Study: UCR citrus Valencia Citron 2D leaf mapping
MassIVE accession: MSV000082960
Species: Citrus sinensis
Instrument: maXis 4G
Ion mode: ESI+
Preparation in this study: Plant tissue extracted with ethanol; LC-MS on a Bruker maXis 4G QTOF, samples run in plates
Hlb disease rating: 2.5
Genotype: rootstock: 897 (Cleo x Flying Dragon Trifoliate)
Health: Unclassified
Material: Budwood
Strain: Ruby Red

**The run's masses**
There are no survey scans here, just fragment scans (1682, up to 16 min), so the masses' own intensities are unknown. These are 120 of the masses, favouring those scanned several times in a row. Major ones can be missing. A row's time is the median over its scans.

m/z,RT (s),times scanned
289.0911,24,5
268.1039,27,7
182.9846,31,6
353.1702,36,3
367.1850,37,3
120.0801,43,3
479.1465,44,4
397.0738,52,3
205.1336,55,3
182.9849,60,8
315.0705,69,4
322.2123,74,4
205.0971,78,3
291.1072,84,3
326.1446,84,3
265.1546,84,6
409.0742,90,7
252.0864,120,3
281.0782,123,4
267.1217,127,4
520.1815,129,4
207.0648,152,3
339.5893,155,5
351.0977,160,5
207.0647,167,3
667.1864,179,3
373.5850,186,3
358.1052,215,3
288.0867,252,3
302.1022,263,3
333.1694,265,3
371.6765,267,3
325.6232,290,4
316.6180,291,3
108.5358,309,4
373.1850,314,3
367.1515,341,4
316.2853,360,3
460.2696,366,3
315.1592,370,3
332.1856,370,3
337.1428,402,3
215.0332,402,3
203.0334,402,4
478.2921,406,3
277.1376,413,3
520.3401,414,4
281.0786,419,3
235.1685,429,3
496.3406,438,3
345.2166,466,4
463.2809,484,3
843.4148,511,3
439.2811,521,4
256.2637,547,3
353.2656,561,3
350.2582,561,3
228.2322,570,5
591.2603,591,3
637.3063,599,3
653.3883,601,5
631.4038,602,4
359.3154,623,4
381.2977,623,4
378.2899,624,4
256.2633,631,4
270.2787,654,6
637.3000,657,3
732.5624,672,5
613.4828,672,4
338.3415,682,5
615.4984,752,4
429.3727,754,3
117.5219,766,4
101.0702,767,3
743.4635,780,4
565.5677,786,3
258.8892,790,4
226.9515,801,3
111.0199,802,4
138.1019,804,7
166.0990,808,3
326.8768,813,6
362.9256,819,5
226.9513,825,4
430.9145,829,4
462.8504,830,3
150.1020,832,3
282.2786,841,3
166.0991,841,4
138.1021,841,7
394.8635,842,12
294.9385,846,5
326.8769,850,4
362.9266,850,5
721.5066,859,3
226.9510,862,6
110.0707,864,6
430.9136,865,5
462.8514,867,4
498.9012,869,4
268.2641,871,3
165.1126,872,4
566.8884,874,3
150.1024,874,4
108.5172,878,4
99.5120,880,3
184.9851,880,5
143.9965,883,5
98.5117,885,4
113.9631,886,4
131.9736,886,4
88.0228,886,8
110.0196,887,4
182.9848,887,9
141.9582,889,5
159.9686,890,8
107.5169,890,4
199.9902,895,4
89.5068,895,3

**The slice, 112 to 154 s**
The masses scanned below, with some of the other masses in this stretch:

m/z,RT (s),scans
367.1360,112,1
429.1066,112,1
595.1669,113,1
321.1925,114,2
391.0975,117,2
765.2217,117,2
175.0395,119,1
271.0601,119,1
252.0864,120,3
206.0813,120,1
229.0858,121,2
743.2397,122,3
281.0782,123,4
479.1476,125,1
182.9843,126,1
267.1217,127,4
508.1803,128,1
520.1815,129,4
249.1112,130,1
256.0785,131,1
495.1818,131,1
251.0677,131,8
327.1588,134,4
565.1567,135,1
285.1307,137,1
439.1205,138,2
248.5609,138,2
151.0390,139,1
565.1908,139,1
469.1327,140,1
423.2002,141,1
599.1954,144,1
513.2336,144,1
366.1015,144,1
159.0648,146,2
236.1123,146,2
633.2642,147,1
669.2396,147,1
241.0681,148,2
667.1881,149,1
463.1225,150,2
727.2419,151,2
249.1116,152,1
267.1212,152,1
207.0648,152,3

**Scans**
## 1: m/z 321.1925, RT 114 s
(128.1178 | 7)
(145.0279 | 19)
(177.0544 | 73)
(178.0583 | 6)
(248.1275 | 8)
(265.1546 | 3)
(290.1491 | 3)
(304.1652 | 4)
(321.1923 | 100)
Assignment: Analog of Feruloyl agmatine (COc1cc(C=CC(=O)NCCCCN=C(N)N)ccc1O); mass difference +14.0157, +CH2. Formula C16H24N4O3, [M+H]+. Suggests one more CH2 (methylated form or homolog). The scaffold is a hypothesis.
Annotated peaks: m/z 128.1178 C6H14N3+; m/z 145.0279 C9H5O2+; m/z 177.0544 C10H9O3+; m/z 248.1275 C14H18NO3+ loss of C2H7N3; m/z 290.1491 C15H20N3O3+ loss of CH5N; m/z 304.1652 C16H22N3O3+ loss of NH3; m/z 321.1923 C16H25N4O3+ precursor

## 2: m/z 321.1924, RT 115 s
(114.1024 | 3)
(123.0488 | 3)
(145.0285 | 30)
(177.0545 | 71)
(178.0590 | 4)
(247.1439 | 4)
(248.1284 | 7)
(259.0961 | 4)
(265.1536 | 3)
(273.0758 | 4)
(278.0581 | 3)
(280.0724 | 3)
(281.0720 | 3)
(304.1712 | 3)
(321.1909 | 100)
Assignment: Likely formula C16H24N4O3 ([M+H]+, ion C16H25N4O3+). Estimated probability 0.92. Likely class: Cinnamic acids and derivatives.
Ranked candidates for C16H24N4O3 [M+H]+: CN=C(N)NCCCCNC(=O)C=Cc1ccc(O)c(OC)c1 (in silico) (0.20); other (0.80)
Annotated peaks: m/z 114.1024 C5H12N3+; m/z 145.0285 C9H5O2+; m/z 177.0545 C10H9O3+; m/z 247.1439 C14H19N2O2+ loss of C2H6N2O; m/z 248.1284 C14H18NO3+ loss of C2H7N3; m/z 265.1536 C14H21N2O3+ loss of C2H4N2; m/z 321.1909 C16H25N4O3+ precursor

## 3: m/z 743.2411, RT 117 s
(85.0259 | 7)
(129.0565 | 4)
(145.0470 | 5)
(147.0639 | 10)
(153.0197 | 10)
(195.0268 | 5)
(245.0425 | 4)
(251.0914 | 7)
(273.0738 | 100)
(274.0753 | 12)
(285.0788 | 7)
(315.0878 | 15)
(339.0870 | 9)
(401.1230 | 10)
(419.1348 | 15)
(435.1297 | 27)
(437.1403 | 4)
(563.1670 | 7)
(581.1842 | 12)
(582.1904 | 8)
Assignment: Likely formula C33H42O19 ([M+H]+, ion C33H43O19+). Estimated probability 0.95. Likely class: Flavonoids.
Annotated peaks: m/z 147.0639 C6H11O4+; m/z 195.0268 C9H7O5+; m/z 245.0425 C13H9O5+; m/z 251.0914 C13H15O5+; m/z 273.0738 C15H13O5+; m/z 285.0788 C9H17O10+; m/z 315.0878 C17H15O6+; m/z 339.0870 C19H15O6+; m/z 401.1230 C21H21O8+; m/z 419.1348 C21H23O9+; m/z 437.1403 C21H25O10+; m/z 581.1842 C27H33O14+

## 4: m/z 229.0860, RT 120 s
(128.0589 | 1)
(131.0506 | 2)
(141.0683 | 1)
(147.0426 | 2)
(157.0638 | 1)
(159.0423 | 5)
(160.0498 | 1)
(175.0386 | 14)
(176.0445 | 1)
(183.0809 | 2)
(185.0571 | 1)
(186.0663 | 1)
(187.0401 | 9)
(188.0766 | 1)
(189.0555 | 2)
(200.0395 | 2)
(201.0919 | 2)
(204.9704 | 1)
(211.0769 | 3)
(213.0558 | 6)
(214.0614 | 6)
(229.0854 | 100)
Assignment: Composition C14H13O3+; not identified further. Estimated probability 1.00.
Annotated peaks: m/z 141.0683 C11H9+ loss of C3H4O3; m/z 147.0426 C9H7O2+ loss of C5H6O; m/z 157.0638 C11H9O+ loss of C3H4O2; m/z 159.0423 C10H7O2+ loss of C4H6O; m/z 175.0386 C10H7O3+ loss of C4H6; m/z 183.0809 C13H11O+ loss of CH2O2; m/z 187.0401 C11H7O3+ loss of C3H6; m/z 189.0555 C11H9O3+ loss of C3H4; m/z 201.0919 C13H13O2+ loss of CO; m/z 213.0558 C13H9O3+ loss of CH4; m/z 229.0854 C14H13O3+ precursor

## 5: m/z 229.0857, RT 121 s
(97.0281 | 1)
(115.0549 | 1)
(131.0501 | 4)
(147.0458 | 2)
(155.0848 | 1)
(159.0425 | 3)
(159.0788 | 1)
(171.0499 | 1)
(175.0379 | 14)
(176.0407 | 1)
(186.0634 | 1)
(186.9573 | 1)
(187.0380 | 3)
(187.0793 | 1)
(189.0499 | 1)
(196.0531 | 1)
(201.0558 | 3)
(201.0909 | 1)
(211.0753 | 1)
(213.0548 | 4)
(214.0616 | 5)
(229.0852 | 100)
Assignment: Composition C14H13O3+; not identified further. Estimated probability 1.00.
Annotated peaks: m/z 97.0281 C5H5O2+; m/z 115.0549 C9H7+; m/z 131.0501 C9H7O+ loss of C5H6O2; m/z 155.0848 C12H11+ loss of C2H2O3; m/z 159.0425 C10H7O2+ loss of C4H6O; m/z 159.0788 C11H11O+ loss of C3H2O2; m/z 175.0379 C10H7O3+ loss of C4H6; m/z 187.0380 C11H7O3+ loss of C3H6; m/z 201.0558 C12H9O3+ loss of C2H4; m/z 201.0909 C13H13O2+ loss of CO; m/z 211.0753 C14H11O2+ loss of H2O; m/z 213.0548 C13H9O3+ loss of CH4; m/z 229.0852 C14H13O3+ precursor

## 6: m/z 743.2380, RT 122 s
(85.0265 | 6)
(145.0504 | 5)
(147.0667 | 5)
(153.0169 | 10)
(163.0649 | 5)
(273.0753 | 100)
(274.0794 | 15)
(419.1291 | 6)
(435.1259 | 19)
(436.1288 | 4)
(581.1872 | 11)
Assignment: Likely formula C33H42O19 ([M+H]+, ion C33H43O19+). Estimated probability 0.97. Likely class: Flavonoids.
Annotated peaks: m/z 145.0504 C6H9O4+; m/z 153.0169 C7H5O4+; m/z 273.0753 C15H13O5+; m/z 419.1291 C21H23O9+; m/z 435.1259 C21H23O10+; m/z 581.1872 C27H33O14+

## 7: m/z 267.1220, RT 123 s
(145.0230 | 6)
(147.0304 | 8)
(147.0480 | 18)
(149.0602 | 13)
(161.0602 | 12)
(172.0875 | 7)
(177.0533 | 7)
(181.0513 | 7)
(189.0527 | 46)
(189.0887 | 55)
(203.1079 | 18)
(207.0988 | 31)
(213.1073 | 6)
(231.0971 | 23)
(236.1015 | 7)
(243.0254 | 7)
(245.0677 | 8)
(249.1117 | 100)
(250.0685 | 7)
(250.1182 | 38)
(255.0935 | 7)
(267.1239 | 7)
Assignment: Likely formula C14H18O5 ([M+H]+, ion C14H19O5+). Estimated probability 0.92.
Ranked candidates for C14H18O5 [M+H]+: CC(C)(O)C1Cc2c(ccc(CCC(=O)O)c2O)O1 (0.11); CC(C)(O)C1Cc2ccc(CCC(=O)O)c(O)c2O1 (0.09); CC(C)(O)C1Cc2cc(CCC(=O)O)c(O)cc2O1 (in silico) (0.04); other (0.76)
Annotated peaks: m/z 149.0602 C9H9O2+; m/z 161.0602 C10H9O2+; m/z 177.0533 C10H9O3+ loss of C4H10O2; m/z 189.0527 C11H9O3+; m/z 203.1079 C13H15O2+ loss of CH2O2 + H2O; m/z 249.1117 C14H17O4+ loss of H2O; m/z 267.1239 C14H19O5+ precursor

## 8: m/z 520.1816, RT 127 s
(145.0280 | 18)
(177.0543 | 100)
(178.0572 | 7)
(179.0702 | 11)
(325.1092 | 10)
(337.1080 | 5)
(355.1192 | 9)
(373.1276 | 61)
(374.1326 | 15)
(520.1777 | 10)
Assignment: Composition C25H30NO11+; not identified further. Estimated probability 0.97. Likely class: Carboxylic acids and derivatives.
Annotated peaks: m/z 145.0280 C9H5O2+; m/z 177.0543 C10H9O3+; m/z 179.0702 C10H11O3+; m/z 337.1080 C20H17O5+; m/z 373.1276 C20H21O7+; m/z 520.1777 C25H30NO11+ precursor

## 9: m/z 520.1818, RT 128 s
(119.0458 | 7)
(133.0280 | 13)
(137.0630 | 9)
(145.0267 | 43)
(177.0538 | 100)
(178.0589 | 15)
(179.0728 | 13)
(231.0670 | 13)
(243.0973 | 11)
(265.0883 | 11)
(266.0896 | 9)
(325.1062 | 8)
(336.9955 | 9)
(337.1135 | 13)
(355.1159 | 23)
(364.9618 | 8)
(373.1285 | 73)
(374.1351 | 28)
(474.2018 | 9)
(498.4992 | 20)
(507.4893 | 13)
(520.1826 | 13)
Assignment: Likely formula C25H29NO11 ([M+H]+, ion C25H30NO11+). Estimated probability 0.90. Likely class: Carboxylic acids and derivatives. This scan alone may not settle the call.
Ranked candidates for C25H29NO11 [M+H]+: COc1cc(C(O)C(CO)Oc2ccc(C=CC(=O)NC(CCC(=O)O)C(=O)O)cc2OC)ccc1O (in silico) (0.19); other (0.81)
Annotated peaks: m/z 133.0280 C8H5O2+; m/z 145.0267 C9H5O2+; m/z 177.0538 C10H9O3+; m/z 325.1062 C19H17O5+; m/z 337.1135 C13H21O10+; m/z 355.1159 C20H19O6+; m/z 373.1285 C20H21O7+; m/z 520.1826 C25H30NO11+ precursor

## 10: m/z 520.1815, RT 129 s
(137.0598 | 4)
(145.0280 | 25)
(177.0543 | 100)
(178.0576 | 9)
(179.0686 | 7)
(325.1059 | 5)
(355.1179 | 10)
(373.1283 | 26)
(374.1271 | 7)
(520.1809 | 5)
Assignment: Composition C25H30NO11+; not identified further. Estimated probability 0.97.
Annotated peaks: m/z 137.0598 C8H9O2+; m/z 145.0280 C9H5O2+; m/z 177.0543 C10H9O3+; m/z 179.0686 C10H11O3+; m/z 325.1059 C19H17O5+; m/z 355.1179 C20H19O6+; m/z 373.1283 C20H21O7+; m/z 520.1809 C25H30NO11+ precursor

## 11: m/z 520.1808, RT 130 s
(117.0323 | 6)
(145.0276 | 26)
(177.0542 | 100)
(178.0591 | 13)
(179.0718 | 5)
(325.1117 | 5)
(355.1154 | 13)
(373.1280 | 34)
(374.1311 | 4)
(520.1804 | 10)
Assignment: Composition C25H30NO11+; not identified further. Estimated probability 0.97. Likely class: Carboxylic acids and derivatives.
Annotated peaks: m/z 117.0323 C8H5O+; m/z 145.0276 C9H5O2+; m/z 177.0542 C10H9O3+; m/z 325.1117 C12H21O10+; m/z 355.1154 C20H19O6+; m/z 373.1280 C20H21O7+; m/z 520.1804 C25H30NO11+ precursor

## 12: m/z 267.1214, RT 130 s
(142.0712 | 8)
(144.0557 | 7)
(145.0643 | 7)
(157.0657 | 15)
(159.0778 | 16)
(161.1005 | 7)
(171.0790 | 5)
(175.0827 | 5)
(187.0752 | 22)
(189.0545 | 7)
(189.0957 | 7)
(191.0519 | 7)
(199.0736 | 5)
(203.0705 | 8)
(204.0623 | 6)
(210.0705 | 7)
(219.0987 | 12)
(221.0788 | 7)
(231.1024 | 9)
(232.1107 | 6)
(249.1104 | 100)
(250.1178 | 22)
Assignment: Likely formula C14H18O5 ([M+H]+, ion C14H19O5+). This scan alone may not settle the call. Estimated probability 0.91.
Annotated peaks: m/z 145.0643 C10H9O+; m/z 157.0657 C11H9O+; m/z 171.0790 C12H11O+; m/z 187.0752 C12H11O2+; m/z 189.0545 C11H9O3+; m/z 199.0736 C13H11O2+; m/z 203.0705 C12H11O3+; m/z 221.0788 C12H13O4+ loss of C2H6O; m/z 231.1024 C14H15O3+ loss of 2 H2O; m/z 249.1104 C14H17O4+ loss of H2O

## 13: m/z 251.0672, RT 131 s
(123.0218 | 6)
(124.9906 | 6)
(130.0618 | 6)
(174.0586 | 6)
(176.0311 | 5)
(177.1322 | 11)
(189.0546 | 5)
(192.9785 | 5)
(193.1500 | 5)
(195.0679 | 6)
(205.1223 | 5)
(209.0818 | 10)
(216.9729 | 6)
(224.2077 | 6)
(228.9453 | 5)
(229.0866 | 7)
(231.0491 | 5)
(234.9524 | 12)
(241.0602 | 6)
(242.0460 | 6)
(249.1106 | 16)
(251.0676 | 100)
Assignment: Composition C14H12NaO3+; not identified further. This ion alone may not settle the call.

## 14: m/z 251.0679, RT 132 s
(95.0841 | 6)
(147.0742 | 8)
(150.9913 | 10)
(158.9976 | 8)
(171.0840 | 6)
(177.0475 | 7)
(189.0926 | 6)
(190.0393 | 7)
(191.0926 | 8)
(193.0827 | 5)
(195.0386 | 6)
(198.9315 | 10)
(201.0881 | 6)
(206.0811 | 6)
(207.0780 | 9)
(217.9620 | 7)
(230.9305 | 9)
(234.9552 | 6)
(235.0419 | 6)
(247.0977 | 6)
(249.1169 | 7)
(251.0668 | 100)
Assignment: Tentative composition C14H12NaO3+. This ion alone may not settle the call.

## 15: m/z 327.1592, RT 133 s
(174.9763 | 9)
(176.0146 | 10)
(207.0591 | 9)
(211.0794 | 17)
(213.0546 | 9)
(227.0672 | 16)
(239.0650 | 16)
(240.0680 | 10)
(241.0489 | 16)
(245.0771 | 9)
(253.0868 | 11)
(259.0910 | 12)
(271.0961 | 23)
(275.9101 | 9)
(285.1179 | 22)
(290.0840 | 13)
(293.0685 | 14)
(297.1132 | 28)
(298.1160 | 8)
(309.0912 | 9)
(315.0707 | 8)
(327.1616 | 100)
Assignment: Likely formula C20H22O4 ([M+H]+, ion C20H23O4+).

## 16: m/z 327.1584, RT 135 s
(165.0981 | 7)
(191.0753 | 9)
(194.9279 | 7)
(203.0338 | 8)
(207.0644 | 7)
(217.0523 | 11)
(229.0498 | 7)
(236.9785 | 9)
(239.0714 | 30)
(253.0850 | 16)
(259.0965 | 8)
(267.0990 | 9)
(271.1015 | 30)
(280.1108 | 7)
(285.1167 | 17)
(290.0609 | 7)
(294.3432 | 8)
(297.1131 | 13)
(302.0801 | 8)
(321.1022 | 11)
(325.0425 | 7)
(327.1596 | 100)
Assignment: Likely formula C20H22O4 ([M+H]+, ion C20H23O4+).

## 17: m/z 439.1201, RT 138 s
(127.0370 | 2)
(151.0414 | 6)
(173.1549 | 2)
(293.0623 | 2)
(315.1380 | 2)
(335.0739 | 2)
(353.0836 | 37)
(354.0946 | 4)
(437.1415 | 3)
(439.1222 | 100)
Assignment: Likely formula C18H24O11 ([M+Na]+, ion C18H24NaO11+). Estimated probability 0.91. Likely class: Tannins.
Ranked candidates for C18H24O11 [M+Na]+: COc1cc(C(=O)OCC2OC(OC(C)(C)C(=O)O)C(O)C(O)C2O)ccc1O (in silico) (0.22); other (0.78)
Annotated peaks: m/z 127.0370 C4H8NaO3+; m/z 293.0623 C12H14NaO7+; m/z 439.1222 C18H24NaO11+ precursor

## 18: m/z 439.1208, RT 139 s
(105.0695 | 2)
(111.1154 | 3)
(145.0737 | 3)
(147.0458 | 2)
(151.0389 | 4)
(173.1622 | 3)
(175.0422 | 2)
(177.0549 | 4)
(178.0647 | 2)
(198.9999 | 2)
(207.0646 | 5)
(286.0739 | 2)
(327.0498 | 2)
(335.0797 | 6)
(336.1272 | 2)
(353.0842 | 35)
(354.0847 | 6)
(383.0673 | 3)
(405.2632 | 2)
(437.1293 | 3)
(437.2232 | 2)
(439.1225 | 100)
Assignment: Likely formula C18H24O11 ([M+Na]+, ion C18H24NaO11+). Estimated probability 0.90. Likely class: Tannins. This scan alone may not settle the call.
Ranked candidates for C18H24O11 [M+Na]+: COc1cc(C(=O)OCC2OC(OC(C)(C)C(=O)O)C(O)C(O)C2O)ccc1O (in silico) (0.17); other (0.83)
Annotated peaks: m/z 105.0695 C8H9+; m/z 111.1154 C8H15+; m/z 151.0389 C8H7O3+; m/z 177.0549 C10H9O3+; m/z 207.0646 C11H11O4+; m/z 439.1225 C18H24NaO11+ precursor

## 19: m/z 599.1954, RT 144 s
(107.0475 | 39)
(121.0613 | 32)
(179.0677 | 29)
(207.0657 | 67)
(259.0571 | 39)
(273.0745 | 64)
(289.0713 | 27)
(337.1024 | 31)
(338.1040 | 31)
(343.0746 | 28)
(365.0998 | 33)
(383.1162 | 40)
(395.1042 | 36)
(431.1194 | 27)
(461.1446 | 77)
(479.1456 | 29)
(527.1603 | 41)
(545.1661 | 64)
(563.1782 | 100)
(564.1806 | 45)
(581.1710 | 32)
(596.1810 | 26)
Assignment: Tentatively Phloretin + C-Hex, C-Hex, O=C(CCc1ccc(O)cc1)c1c(O)c(C2OC(CO)C(O)C(O)C2O)c(O)c(C2OC(CO)C(O)C(O)C2O)c1O or a related isomer (C27H34O15, [M+H]+). Estimated probability 0.58.
Ranked candidates for C27H34O15 [M+H]+: Phloretin + C-Hex, C-Hex, O=C(CCc1ccc(O)cc1)c1c(O)c(C2OC(CO)C(O)C(O)C2O)c(O)c(C2OC(CO)C(O)C(O)C2O)c1O (0.43); O=C(CCc1cc(C2OC(CO)C(O)C(O)C2O)c(O)c(C2OC(CO)C(O)C(O)C2O)c1)c1c(O)cc(O)cc1O (0.08); other (0.49)
Annotated peaks: m/z 107.0475 C7H7O+; m/z 207.0657 C11H11O4+; m/z 259.0571 C14H11O5+; m/z 273.0745 C15H13O5+; m/z 289.0713 C15H13O6+; m/z 383.1162 C14H23O12+; m/z 395.1042 C11H23O15+; m/z 431.1194 C18H23O12+; m/z 461.1446 C23H25O10+; m/z 545.1661 C27H29O12+ loss of 3 H2O; m/z 563.1782 C27H31O13+ loss of 2 H2O

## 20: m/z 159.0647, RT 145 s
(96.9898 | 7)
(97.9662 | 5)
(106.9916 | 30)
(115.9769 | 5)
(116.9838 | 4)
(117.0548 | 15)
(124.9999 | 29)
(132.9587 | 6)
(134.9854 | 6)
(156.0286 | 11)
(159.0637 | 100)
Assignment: Tentative composition C7H11O4+. This scan alone may not settle the call.

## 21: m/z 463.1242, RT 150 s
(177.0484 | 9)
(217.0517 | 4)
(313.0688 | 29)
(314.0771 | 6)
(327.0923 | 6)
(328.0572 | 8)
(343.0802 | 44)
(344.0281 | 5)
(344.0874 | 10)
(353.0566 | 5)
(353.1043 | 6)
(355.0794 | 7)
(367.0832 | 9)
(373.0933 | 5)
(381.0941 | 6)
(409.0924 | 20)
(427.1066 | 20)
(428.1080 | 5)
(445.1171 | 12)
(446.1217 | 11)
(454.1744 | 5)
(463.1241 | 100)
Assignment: Composition C22H23O11+; not identified further. Estimated probability 1.00. Likely class: Flavonoids.
Annotated peaks: m/z 313.0688 C17H13O6+; m/z 343.0802 C18H15O7+; m/z 355.0794 C19H15O7+; m/z 367.0832 C20H15O7+; m/z 373.0933 C19H17O8+ loss of C3H6O3; m/z 381.0941 C21H17O7+; m/z 409.0924 C22H17O8+ loss of 3 H2O; m/z 463.1241 C22H23O11+ precursor

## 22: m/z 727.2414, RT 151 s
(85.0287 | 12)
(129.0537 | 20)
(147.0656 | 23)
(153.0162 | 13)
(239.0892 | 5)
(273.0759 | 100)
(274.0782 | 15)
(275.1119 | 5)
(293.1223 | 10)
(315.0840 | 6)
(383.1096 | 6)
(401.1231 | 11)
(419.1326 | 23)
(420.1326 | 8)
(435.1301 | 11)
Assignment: Likely formula C33H42O18 ([M+H]+, ion C33H43O18+). Estimated probability 0.98. Likely class: Flavonoids.
Ranked candidates for C33H42O18 [M+H]+: Naringin 6''-rhamnoside, CC1OC(OCC2OC(Oc3cc(O)c4c(c3)OC(c3ccc(O)cc3)CC4=O)C(OC3OC(C)C(O)C(O)C3O)C(O)C2O)C(O)C(O)C1O (0.16); CC1OC(OC2C(OC3C(Oc4cc(O)c5c(c4)OC(c4ccc(O)cc4)CC5=O)OC(CO)C(O)C3O)OC(C)C(O)C2O)C(O)C(O)C1O (in silico) (0.04); other (0.80)
Annotated peaks: m/z 85.0287 C4H5O2+; m/z 129.0537 C6H9O3+; m/z 147.0656 C6H11O4+; m/z 239.0892 C12H15O5+; m/z 273.0759 C15H13O5+; m/z 275.1119 C12H19O7+; m/z 293.1223 C12H21O8+; m/z 315.0840 C17H15O6+; m/z 383.1096 C21H19O7+; m/z 401.1231 C21H21O8+; m/z 419.1326 C21H23O9+

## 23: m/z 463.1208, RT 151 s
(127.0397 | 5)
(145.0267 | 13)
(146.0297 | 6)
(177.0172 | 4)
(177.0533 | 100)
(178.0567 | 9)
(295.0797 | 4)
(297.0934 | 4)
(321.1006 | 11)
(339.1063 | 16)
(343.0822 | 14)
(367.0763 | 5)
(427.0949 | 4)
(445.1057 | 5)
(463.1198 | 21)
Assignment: Composition C22H23O11+; not identified further. This scan alone may not settle the call. Estimated probability 0.94.
Annotated peaks: m/z 127.0397 C6H7O3+; m/z 145.0267 C9H5O2+; m/z 177.0172 C9H5O4+; m/z 177.0533 C10H9O3+; m/z 295.0797 C14H15O7+; m/z 297.0934 C14H17O7+; m/z 339.1063 C16H19O8+; m/z 343.0822 C18H15O7+; m/z 463.1198 C22H23O11+ precursor

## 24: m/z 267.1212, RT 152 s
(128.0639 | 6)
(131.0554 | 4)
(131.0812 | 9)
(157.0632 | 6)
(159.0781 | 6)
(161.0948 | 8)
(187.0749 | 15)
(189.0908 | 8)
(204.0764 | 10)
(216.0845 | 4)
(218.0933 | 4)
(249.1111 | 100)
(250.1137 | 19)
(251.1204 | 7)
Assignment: Likely formula C14H18O5 ([M+H]+, ion C14H19O5+). Estimated probability 0.91.
Annotated peaks: m/z 157.0632 C11H9O+; m/z 161.0948 C11H13O+; m/z 187.0749 C12H11O2+; m/z 189.0908 C12H13O2+ loss of C2H6O3; m/z 249.1111 C14H17O4+ loss of H2O

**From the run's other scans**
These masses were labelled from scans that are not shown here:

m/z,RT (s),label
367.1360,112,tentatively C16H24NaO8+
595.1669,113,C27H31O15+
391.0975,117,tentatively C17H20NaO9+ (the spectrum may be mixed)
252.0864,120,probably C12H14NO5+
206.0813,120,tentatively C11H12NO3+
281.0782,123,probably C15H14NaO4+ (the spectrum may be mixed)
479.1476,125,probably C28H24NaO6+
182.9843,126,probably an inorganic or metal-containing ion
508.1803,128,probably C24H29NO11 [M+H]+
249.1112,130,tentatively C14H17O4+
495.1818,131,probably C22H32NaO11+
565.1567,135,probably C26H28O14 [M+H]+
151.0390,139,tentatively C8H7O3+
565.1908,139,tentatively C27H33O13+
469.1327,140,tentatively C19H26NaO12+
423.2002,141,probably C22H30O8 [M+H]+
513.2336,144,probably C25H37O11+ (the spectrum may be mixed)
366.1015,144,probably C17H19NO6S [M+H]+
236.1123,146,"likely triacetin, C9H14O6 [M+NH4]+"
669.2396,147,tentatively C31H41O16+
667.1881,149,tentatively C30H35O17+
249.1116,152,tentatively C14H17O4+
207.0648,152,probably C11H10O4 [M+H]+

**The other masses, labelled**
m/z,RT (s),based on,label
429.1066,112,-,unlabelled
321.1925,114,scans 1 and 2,probably C16H24N4O3 [M+H]+
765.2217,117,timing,probably [M+Na]+ of the molecule that gives 743.2397 (C33H42O19)
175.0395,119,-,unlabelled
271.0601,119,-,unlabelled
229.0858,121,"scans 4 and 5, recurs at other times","C14H13O3+ (perhaps background, or a peak's tail)"
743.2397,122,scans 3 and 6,probably C33H42O19 [M+H]+
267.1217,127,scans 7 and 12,probably C14H18O5 [M+H]+
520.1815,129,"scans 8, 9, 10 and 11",probably C25H29NO11 [M+H]+
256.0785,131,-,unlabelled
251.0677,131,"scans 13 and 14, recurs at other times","probably C14H12NaO3+ (perhaps background, or a peak's tail)"
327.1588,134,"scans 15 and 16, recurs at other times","probably C20H22O4 [M+H]+ (perhaps background, or a peak's tail)"
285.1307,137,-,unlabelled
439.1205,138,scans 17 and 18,probably C18H24O11 [M+Na]+
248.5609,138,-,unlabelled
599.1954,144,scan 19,"tentatively Phloretin + C-Hex, C-Hex or an isomer, C27H34O15 [M+H]+"
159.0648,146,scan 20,tentatively C7H11O4+
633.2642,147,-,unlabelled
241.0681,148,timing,probably [M+Na]+ of the molecule that gives 236.1123 (likely triacetin)
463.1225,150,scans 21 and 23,C22H23O11+
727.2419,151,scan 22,probably C33H42O18 [M+H]+
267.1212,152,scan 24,probably C14H18O5 [M+H]+

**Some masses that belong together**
- At 122 s, 2 masses probably come from one molecule, C33H42O19: 743.2397 [M+H]+ and 765.2217 [M+Na]+.
- At 146 s, 2 masses probably come from one molecule, likely triacetin (C9H14O6): 236.1123 [M+NH4]+ and 241.0681 [M+Na]+.